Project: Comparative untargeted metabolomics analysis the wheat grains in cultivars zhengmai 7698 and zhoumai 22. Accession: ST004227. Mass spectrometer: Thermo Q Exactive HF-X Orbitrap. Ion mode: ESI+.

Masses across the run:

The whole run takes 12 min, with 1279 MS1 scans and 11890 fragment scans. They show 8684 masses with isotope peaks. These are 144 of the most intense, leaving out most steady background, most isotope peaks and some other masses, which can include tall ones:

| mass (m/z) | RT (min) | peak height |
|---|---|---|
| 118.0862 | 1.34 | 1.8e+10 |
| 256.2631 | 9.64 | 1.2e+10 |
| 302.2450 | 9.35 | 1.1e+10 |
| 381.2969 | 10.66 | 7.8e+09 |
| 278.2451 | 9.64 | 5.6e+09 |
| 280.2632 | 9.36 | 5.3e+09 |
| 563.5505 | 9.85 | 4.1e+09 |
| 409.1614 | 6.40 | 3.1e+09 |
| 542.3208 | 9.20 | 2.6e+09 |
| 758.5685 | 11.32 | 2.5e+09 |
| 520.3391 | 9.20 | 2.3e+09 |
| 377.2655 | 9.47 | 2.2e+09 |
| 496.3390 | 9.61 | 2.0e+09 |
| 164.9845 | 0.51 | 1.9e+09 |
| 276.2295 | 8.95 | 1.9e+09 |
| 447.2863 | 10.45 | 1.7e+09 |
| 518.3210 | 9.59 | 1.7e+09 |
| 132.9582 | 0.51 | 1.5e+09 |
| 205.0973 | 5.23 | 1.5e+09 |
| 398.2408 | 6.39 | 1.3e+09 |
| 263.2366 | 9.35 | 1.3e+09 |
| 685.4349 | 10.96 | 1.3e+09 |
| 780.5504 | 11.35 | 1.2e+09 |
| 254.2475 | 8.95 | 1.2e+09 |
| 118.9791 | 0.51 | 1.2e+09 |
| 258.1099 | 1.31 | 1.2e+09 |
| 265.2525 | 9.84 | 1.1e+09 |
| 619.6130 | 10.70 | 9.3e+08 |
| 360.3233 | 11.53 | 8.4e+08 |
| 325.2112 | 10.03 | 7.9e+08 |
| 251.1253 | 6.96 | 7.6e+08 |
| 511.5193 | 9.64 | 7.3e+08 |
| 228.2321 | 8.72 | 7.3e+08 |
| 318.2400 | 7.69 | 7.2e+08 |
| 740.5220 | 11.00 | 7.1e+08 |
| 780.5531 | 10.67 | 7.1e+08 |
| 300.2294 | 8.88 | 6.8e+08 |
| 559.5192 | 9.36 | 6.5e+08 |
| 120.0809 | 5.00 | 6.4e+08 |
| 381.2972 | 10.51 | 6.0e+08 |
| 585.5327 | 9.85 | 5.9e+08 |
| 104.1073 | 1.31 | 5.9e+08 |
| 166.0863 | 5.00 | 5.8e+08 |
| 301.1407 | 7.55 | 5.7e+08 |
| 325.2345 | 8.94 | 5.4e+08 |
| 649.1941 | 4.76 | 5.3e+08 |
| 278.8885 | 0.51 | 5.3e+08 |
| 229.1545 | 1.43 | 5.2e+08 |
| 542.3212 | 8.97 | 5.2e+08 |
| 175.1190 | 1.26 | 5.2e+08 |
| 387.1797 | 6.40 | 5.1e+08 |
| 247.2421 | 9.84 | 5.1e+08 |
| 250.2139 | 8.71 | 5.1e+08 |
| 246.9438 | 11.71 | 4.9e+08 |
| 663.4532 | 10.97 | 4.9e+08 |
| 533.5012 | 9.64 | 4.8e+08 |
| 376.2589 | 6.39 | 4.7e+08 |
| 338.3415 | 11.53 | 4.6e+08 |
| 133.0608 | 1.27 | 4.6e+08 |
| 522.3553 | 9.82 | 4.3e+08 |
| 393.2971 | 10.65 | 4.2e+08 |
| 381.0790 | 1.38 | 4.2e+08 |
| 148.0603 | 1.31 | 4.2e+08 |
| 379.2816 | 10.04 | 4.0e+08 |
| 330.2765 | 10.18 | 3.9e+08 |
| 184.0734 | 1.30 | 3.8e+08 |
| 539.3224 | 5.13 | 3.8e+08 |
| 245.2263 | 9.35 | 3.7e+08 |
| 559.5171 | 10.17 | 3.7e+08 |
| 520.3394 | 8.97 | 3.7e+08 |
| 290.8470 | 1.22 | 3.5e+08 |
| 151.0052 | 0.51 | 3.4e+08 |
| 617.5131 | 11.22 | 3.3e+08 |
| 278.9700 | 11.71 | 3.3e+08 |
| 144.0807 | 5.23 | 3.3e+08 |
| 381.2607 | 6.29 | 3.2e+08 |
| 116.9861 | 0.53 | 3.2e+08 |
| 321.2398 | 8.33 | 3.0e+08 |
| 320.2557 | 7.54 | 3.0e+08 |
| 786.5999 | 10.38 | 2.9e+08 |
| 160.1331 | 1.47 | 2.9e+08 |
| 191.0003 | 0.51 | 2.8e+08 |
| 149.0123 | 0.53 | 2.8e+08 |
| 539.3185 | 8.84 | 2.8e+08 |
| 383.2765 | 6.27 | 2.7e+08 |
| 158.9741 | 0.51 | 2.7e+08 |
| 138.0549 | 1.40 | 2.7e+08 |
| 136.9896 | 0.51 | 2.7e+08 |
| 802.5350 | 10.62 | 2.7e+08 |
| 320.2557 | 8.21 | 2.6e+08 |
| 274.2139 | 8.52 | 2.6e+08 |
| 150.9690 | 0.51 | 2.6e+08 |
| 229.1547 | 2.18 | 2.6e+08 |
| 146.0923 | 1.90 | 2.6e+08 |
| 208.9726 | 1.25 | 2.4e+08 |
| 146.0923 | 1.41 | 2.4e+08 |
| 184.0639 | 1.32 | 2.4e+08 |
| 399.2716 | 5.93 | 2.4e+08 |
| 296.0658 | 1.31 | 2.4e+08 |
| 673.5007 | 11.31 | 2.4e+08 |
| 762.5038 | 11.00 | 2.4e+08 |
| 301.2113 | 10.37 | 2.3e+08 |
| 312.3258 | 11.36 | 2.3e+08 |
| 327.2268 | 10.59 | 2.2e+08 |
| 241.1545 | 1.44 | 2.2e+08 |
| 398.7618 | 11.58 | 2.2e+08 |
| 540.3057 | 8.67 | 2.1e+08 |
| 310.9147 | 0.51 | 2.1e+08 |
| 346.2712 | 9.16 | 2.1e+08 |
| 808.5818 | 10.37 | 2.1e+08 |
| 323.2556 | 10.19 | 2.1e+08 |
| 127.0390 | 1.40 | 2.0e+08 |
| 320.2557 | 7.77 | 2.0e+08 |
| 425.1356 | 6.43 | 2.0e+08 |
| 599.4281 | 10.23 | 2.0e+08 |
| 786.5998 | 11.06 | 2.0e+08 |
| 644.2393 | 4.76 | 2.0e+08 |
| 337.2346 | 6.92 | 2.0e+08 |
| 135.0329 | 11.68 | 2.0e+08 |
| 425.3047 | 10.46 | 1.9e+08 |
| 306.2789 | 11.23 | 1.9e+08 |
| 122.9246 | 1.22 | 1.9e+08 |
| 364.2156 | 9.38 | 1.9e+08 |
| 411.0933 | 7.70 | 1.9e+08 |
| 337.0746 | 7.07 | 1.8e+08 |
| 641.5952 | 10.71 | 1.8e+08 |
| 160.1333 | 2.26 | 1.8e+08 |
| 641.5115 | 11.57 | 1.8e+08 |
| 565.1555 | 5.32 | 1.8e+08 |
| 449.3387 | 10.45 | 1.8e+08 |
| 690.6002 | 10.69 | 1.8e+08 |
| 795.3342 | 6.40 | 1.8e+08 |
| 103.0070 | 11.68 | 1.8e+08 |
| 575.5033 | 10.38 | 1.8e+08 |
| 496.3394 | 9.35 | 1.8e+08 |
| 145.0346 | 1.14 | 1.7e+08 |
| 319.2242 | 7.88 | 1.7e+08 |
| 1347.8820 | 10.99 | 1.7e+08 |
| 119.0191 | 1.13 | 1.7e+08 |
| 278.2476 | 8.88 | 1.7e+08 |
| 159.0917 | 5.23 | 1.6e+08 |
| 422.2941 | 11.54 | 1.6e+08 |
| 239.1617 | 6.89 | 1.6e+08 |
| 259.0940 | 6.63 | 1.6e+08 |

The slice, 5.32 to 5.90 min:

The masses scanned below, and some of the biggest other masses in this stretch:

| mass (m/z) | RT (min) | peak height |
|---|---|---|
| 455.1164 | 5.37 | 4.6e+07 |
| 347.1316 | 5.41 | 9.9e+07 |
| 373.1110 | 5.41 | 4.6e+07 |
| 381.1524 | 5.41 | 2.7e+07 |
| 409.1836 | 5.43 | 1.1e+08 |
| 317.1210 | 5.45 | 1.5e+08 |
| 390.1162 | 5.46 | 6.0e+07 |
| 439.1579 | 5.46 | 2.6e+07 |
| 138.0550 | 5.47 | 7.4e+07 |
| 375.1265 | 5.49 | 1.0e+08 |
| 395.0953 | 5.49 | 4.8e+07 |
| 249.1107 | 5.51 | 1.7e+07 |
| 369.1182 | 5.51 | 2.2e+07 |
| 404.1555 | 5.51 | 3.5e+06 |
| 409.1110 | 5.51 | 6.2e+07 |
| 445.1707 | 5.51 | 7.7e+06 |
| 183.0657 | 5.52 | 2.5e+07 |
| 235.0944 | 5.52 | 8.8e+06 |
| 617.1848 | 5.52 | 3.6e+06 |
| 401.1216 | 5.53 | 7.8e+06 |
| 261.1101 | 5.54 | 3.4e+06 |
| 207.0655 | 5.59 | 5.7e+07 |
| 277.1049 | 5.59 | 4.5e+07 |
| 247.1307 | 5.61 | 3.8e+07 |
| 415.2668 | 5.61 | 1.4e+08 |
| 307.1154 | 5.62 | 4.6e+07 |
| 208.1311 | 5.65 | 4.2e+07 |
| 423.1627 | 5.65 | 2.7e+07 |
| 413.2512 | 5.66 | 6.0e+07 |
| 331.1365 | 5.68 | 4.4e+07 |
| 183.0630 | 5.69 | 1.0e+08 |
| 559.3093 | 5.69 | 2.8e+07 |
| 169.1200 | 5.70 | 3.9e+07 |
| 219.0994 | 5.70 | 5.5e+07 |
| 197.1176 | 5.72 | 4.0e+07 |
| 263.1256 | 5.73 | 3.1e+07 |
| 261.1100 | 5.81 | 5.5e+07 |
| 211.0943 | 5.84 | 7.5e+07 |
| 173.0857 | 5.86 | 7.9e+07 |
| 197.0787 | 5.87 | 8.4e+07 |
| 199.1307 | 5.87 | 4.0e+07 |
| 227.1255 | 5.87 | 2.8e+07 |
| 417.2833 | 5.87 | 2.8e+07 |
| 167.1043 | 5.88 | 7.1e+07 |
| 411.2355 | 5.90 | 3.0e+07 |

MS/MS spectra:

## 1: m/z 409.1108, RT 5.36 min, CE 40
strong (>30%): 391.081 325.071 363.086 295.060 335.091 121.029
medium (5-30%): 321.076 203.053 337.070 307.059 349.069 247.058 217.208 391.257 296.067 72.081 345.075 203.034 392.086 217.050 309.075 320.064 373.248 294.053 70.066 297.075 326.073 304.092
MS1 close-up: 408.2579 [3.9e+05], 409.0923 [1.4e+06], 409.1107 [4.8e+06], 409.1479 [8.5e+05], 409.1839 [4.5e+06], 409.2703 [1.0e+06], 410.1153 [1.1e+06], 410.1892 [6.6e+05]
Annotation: Likely metal adduct ion. The spectrum may be mixed.

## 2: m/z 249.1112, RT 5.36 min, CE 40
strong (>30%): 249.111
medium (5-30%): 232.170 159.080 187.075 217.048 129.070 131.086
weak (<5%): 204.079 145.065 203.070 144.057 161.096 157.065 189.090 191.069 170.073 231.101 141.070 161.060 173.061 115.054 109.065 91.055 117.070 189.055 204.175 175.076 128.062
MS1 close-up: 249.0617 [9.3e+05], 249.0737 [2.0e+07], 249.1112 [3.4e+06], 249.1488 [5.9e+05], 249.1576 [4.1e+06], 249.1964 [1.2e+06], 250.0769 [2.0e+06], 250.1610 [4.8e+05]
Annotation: Fragments with one fitting formula: 141.070 C11H9+, 131.086 C10H11+, 129.070 C10H9+, 117.070 C9H9+, 115.054 C9H7+, 109.065 C7H9O+, 91.055 C7H7+. No formula scored well. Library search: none. The spectrum may be mixed.

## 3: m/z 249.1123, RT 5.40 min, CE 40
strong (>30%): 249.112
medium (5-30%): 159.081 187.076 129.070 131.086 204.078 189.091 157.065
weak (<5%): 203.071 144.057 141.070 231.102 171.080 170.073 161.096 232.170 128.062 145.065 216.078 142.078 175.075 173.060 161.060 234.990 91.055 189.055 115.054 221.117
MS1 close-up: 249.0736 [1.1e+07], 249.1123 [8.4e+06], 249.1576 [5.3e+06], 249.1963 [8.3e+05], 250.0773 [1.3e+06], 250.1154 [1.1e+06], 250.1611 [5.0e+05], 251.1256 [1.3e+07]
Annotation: Composition C14H17O4+; not identified further.
Peaks: 91.055 = C7H7+; 115.054 = C9H7+; 128.062 = C10H8+•; 129.070 = C10H9+; 131.086 = C10H11+; 141.070 = C11H9+; 142.078 = C11H10+•; 144.057 = C10H8O+•; 145.065 = C10H9O+; 157.065 = C11H9O+ (C3H8O3 lost); 159.081 = C11H11O+ (C3H6O3 lost); 161.060 = C10H9O2+ (C4H8O2 lost); 161.096 = C11H13O+ (C3H4O3 lost); 170.073 = C12H10O+•; 171.080 = C12H11O+ (C2H6O3 lost); 173.060 = C11H9O2+ (C3H8O2 lost); 175.075 = C11H11O2+ (C3H6O2 lost); 187.076 = C12H11O2+ (C2H6O2 lost); 189.055 = C11H9O3+ (C3H8O lost); 189.091 = C12H13O2+ (C2H4O2 lost); 203.071 = C12H11O3+ (C2H6O lost); 204.078 = C12H12O3+•; 216.078 = C13H12O3+•; 221.117 = C13H17O3+ (CO lost); 231.102 = C14H15O3+ (H2O lost); 249.112 = C14H17O4+ precursor

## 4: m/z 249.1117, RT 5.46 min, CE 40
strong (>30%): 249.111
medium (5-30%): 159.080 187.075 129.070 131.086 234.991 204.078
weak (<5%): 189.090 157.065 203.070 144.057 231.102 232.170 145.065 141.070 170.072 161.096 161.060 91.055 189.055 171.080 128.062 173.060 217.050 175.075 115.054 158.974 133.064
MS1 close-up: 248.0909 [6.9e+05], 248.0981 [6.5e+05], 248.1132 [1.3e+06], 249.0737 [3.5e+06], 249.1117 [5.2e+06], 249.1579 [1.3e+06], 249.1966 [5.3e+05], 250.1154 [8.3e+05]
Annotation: Mass differences fit H2O to 231.102, C2H6O to 203.070, C2H4O2 to 189.090. Fragments with one fitting formula: 141.070 C11H9+, 131.086 C10H11+, 129.070 C10H9+, 115.054 C9H7+, 91.055 C7H7+. Possible markers: 91.055 (benzyl or tropylium). No formula scored well. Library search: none. The spectrum may be mixed.

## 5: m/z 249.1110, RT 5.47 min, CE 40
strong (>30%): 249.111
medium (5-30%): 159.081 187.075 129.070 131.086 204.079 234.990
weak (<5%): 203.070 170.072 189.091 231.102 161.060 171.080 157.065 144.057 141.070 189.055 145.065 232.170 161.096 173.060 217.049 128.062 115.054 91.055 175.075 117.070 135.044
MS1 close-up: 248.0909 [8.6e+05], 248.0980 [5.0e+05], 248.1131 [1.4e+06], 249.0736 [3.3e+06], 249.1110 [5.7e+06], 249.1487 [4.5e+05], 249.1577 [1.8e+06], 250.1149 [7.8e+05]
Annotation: Mass differences fit C2H6O to 203.070. Fragments with one fitting formula: 141.070 C11H9+, 131.086 C10H11+, 129.070 C10H9+, 117.070 C9H9+, 115.054 C9H7+, 91.055 C7H7+. Possible markers: 91.055 (benzyl or tropylium). No formula scored well. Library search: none. The spectrum may be mixed.

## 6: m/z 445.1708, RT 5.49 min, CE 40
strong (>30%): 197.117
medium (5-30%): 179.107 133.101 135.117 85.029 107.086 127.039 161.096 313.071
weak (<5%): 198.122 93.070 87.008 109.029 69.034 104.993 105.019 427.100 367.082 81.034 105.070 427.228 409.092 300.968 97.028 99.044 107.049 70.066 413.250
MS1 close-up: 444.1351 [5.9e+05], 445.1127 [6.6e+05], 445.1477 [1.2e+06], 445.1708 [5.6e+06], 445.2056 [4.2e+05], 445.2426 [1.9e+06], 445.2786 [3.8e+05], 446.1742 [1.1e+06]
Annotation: C20H29O11+; most likely C20H28O11 as [M+H]+. No structure assigned.
Peaks: 85.029 = C4H5O2+; 93.070 = C7H9+; 107.086 = C8H11+; 127.039 = C6H7O3+; 133.101 = C10H13+; 135.117 = C10H15+; 161.096 = C11H13O+; 179.107 = C11H15O2+; 197.117 = C11H17O3+; 313.071 = C17H13O6+
Possible structures for C20H28O11 [M+H]+ (probability): CC1(C)CC(OC2OC(COC(=O)CC(=O)O)C(O)C(O)C2O)CC2(C)OC(=O)C=C12 (in silico), p=0.11; none of these, p=0.89

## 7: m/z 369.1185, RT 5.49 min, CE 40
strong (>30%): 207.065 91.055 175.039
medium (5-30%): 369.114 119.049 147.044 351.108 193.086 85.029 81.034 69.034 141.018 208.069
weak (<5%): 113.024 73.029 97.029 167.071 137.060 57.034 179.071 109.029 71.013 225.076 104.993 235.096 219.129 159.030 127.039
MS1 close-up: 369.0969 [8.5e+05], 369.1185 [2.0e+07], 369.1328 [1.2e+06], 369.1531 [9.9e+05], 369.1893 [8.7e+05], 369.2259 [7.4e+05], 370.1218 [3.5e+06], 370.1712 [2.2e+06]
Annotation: Composition C17H21O9+; not identified further. Class: Cinnamic acids and derivatives.
Peaks: 69.034 = C4H5O+; 81.034 = C5H5O+; 85.029 = C4H5O2+; 91.055 = C7H7+; 113.024 = C5H5O3+; 119.049 = C8H7O+; 141.018 = C6H5O4+; 147.044 = C9H7O2+; 175.039 = C10H7O3+; 193.086 = C11H13O3+; 207.065 = C11H11O4+; 351.108 = C17H19O8+ (H2O lost)

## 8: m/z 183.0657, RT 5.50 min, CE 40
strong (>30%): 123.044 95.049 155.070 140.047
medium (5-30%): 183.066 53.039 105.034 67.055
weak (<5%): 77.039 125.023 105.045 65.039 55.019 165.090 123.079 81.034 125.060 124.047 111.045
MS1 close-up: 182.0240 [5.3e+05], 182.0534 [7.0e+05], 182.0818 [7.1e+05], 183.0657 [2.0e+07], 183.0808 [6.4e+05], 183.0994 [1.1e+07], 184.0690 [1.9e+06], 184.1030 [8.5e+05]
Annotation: Neutral formula C9H10O4 ([M+H]+); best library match Syringaldehyde, SMILES COc1cc(C=O)cc(OC)c1O. Belongs to Phenols.
Peaks: 53.039 = C4H5+; 55.019 = C3H3O+; 65.039 = C5H5+; 67.055 = C5H7+; 77.039 = C6H5+ phenyl; 81.034 = C5H5O+; 95.049 = C6H7O+ (C3H4O3 lost); 123.044 = C7H7O2+ (C2H4O2 lost); 125.023 = C6H5O3+ (C3H6O lost); 140.047 = C7H8O3+•; 155.070 = C8H11O3+ (CO lost); 183.066 = C9H11O4+ precursor

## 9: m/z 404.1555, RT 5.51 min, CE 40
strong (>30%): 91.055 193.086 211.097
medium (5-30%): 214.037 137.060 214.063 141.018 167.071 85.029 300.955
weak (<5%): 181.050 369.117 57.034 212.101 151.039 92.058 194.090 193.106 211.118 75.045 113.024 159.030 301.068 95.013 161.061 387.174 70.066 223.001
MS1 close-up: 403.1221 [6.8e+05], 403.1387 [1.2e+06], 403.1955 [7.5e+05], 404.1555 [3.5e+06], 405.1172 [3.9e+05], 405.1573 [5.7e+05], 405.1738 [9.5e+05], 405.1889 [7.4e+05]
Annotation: C17H26NO10+; most likely C17H22O10 as [M+NH4]+. No structure assigned. Class: Organooxygen compounds.
Peaks: 57.034 = C3H5O+; 85.029 = C4H5O2+; 91.055 = C7H7+; 137.060 = C8H9O2+; 141.018 = C6H5O4+; 167.071 = C9H11O3+; 181.050 = C9H9O4+; 193.086 = C11H13O3+; 211.097 = C11H15O4+
Possible structures for C17H22O10 [M+NH4]+ (probability): O=C(Cc1ccccc1)OCC(CO)OC1OC(C(=O)O)C(O)C(O)C1O (in silico), p=0.07; O=C(Cc1ccccc1)OCC(O)COC1OC(C(=O)O)C(O)C(O)C1O (in silico), p=0.04; none of these, p=0.89

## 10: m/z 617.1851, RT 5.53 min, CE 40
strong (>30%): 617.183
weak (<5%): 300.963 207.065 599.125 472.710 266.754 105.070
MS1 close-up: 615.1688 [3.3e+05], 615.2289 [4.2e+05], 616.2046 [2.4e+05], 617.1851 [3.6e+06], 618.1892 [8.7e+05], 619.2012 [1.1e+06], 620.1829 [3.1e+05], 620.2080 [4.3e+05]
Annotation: Tentative composition C28H34NaO14+. This ion alone may not settle the call.

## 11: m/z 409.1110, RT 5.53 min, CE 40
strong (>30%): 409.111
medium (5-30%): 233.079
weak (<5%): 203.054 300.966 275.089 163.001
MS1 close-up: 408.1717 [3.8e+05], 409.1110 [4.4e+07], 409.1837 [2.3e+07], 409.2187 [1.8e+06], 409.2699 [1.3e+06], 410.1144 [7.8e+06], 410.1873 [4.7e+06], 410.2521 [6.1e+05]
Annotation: Comes out with scan 9, and the two masses fit one molecule, C17H22O10, as [M+NH4]+ there and [M+Na]+ here. So this ion is probably C17H22NaO10+.
Peaks: 163.001 = C6H4NaO4+; 203.054 = C6H12NaO6+; 233.079 = C11H14NaO4+; 275.089 = C13H16NaO5+; 409.111 = C17H22NaO10+ precursor

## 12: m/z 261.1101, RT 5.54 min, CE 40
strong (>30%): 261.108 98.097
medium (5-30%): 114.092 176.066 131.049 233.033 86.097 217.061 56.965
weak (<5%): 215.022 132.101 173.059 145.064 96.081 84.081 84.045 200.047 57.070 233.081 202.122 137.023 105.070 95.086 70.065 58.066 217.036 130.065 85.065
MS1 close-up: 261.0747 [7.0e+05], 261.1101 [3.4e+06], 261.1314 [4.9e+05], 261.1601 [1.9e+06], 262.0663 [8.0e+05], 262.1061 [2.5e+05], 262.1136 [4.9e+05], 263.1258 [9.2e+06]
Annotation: Fragments with one fitting formula: 114.092 C6H12NO+, 98.097 C6H12N+, 86.097 C5H12N+. No formula scored well. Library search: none. The spectrum may be mixed.

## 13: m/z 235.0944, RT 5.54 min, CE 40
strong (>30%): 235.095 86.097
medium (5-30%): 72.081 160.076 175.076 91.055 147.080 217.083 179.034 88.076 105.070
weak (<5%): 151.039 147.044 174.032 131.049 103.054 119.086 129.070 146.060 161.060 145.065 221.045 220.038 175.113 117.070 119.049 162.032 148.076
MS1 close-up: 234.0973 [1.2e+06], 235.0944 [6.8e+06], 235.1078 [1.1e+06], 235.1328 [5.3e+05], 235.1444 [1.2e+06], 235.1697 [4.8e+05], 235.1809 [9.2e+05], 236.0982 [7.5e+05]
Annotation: Fragments with one fitting formula: 119.086 C9H11+, 105.070 C8H9+, 91.055 C7H7+, 88.076 C4H10NO+, 86.097 C5H12N+, 72.081 C4H10N+. Possible markers: 86.097 (leucine or isoleucine immonium). No formula scored well. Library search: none.

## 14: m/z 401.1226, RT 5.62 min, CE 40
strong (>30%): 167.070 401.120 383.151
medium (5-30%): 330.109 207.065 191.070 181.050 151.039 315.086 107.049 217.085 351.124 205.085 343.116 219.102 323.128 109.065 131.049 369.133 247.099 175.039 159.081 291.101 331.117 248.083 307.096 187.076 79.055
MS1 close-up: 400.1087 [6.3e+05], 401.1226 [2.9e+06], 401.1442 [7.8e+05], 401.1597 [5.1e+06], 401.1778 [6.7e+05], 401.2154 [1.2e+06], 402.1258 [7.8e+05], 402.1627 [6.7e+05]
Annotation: Fragments with one fitting formula: 109.065 C7H9O+, 107.049 C7H7O+, 79.055 C6H7+. No formula scored well. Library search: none. The spectrum may be mixed.

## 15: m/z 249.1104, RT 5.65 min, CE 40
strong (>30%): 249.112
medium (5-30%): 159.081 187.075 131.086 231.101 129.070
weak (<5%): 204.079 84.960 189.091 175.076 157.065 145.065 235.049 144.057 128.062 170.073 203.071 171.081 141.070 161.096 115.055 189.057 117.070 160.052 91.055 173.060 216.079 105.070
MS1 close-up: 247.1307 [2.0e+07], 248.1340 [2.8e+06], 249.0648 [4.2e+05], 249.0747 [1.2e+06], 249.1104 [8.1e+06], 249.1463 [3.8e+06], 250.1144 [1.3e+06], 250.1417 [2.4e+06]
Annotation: C12H18NaO4+; most likely C12H18O4 as [M+Na]+. No structure assigned. This ion alone may not settle the call.
Peaks: 91.055 = C7H7+; 105.070 = C8H9+; 115.055 = C9H7+; 117.070 = C9H9+; 128.062 = C10H8+•; 129.070 = C10H9+; 131.086 = C10H11+; 141.070 = C11H9+; 144.057 = C10H8O+•; 145.065 = C10H9O+; 157.065 = C11H9O+; 159.081 = C11H11O+; 161.096 = C11H13O+; 171.081 = C12H11O+; 175.076 = C11H11O2+; 189.091 = C12H13O2+; 231.101 = C12H16NaO3+ (H2O lost); 249.112 = C12H18NaO4+ precursor

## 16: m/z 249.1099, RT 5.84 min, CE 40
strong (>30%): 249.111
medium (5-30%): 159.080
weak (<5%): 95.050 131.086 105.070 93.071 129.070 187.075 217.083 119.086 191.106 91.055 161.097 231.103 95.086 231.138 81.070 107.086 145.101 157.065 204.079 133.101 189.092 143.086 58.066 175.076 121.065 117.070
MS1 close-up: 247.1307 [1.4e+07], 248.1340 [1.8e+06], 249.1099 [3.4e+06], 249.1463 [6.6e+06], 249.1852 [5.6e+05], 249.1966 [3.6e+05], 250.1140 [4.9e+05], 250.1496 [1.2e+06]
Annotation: Tentative composition C12H18NaO4+. The spectrum may be mixed.
Peaks: 81.070 = C6H9+; 91.055 = C7H7+; 93.071 = C7H9+; 95.050 = C6H7O+; 95.086 = C7H11+; 105.070 = C8H9+; 107.086 = C8H11+; 117.070 = C9H9+; 119.086 = C9H11+; 121.065 = C8H9O+; 129.070 = C10H9+; 131.086 = C10H11+; 133.101 = C10H13+; 143.086 = C11H11+; 145.101 = C11H13+; 157.065 = C11H9O+; 159.080 = C11H11O+; 161.097 = C11H13O+; 175.076 = C11H11O2+; 189.092 = C12H13O2+; 249.111 = C12H18NaO4+ precursor

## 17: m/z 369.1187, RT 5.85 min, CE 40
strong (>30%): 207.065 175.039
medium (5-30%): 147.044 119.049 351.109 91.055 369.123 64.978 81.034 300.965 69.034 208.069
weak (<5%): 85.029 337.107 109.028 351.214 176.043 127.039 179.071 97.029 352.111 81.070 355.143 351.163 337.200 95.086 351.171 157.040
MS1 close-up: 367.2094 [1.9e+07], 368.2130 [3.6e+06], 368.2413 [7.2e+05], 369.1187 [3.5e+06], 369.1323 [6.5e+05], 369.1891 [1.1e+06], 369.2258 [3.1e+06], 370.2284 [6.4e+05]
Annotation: Composition C17H21O9+; not identified further. Class: Cinnamic acids and derivatives.
Peaks: 69.034 = C4H5O+; 81.034 = C5H5O+; 85.029 = C4H5O2+; 91.055 = C7H7+; 119.049 = C8H7O+; 147.044 = C9H7O2+; 175.039 = C10H7O3+; 207.065 = C11H11O4+; 351.109 = C17H19O8+ (H2O lost); 369.123 = C17H21O9+ precursor

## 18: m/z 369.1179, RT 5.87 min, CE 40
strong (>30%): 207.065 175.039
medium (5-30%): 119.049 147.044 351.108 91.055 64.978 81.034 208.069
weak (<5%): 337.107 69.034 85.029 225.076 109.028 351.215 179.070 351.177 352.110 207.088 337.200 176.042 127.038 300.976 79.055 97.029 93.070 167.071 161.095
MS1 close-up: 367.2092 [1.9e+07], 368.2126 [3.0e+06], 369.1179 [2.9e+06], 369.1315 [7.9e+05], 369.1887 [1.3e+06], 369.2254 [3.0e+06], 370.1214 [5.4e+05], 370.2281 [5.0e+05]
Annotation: Composition C17H21O9+; not identified further. Class: Cinnamic acids and derivatives.
Peaks: 69.034 = C4H5O+; 81.034 = C5H5O+; 91.055 = C7H7+; 119.049 = C8H7O+; 147.044 = C9H7O2+; 175.039 = C10H7O3+; 207.065 = C11H11O4+; 351.108 = C17H19O8+ (H2O lost)

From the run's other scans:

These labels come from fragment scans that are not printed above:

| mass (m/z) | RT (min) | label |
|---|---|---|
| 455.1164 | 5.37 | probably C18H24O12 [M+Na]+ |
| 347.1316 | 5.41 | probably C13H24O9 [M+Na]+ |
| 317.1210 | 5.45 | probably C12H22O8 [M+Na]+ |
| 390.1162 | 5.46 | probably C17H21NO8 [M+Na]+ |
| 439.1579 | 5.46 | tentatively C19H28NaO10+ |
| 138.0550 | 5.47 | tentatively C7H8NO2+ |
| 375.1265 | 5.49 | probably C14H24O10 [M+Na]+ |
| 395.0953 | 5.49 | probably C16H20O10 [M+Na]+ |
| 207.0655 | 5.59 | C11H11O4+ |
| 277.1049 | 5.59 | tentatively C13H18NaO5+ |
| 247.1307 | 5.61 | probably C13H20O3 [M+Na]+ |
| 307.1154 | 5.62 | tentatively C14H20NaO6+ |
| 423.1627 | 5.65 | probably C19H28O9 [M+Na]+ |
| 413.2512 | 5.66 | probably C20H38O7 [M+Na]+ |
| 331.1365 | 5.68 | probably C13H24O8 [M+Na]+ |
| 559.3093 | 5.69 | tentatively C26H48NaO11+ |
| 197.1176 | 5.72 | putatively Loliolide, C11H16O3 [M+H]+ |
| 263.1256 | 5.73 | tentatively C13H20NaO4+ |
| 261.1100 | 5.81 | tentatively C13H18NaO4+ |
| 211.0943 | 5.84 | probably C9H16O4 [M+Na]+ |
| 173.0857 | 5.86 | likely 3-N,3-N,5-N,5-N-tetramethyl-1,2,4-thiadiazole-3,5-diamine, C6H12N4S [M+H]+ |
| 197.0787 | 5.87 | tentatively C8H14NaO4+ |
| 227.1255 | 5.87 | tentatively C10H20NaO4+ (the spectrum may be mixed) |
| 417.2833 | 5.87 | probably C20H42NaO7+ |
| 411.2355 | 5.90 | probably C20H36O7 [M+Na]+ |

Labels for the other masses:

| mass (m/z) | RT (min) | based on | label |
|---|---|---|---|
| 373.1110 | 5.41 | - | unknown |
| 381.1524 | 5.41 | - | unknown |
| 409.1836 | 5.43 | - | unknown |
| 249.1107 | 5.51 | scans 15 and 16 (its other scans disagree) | probably C12H18O4 [M+Na]+ |
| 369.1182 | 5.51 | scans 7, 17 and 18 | C17H21O9+ |
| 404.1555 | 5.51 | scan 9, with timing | probably [M+NH4]+ of the molecule that gives 409.1110 (C17H22O10) |
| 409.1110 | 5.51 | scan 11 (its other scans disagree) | probably C17H22O10 [M+Na]+ |
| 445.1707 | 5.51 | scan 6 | probably C20H28O11 [M+H]+ |
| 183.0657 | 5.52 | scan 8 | putatively Syringaldehyde, C9H10O4 [M+H]+ |
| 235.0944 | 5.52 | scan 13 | unknown |
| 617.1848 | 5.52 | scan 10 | tentatively C28H34NaO14+ |
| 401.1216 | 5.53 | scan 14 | unknown |
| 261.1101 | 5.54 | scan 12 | unknown |
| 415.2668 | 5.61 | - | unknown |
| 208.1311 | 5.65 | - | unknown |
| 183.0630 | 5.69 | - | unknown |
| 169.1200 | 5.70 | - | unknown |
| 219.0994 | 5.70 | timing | probably [M+Na]+ of the molecule that gives 197.1176 (putatively Loliolide) |
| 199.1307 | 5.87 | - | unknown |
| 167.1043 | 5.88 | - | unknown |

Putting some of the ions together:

- At 5.51 min, 2 masses probably come from one molecule, C17H22O10: 409.1110 [M+Na]+ and 404.1555 [M+NH4]+.
- At 5.72 min, 2 masses probably come from one molecule, putatively Loliolide (C11H16O3): 197.1176 [M+H]+ and 219.0994 [M+Na]+.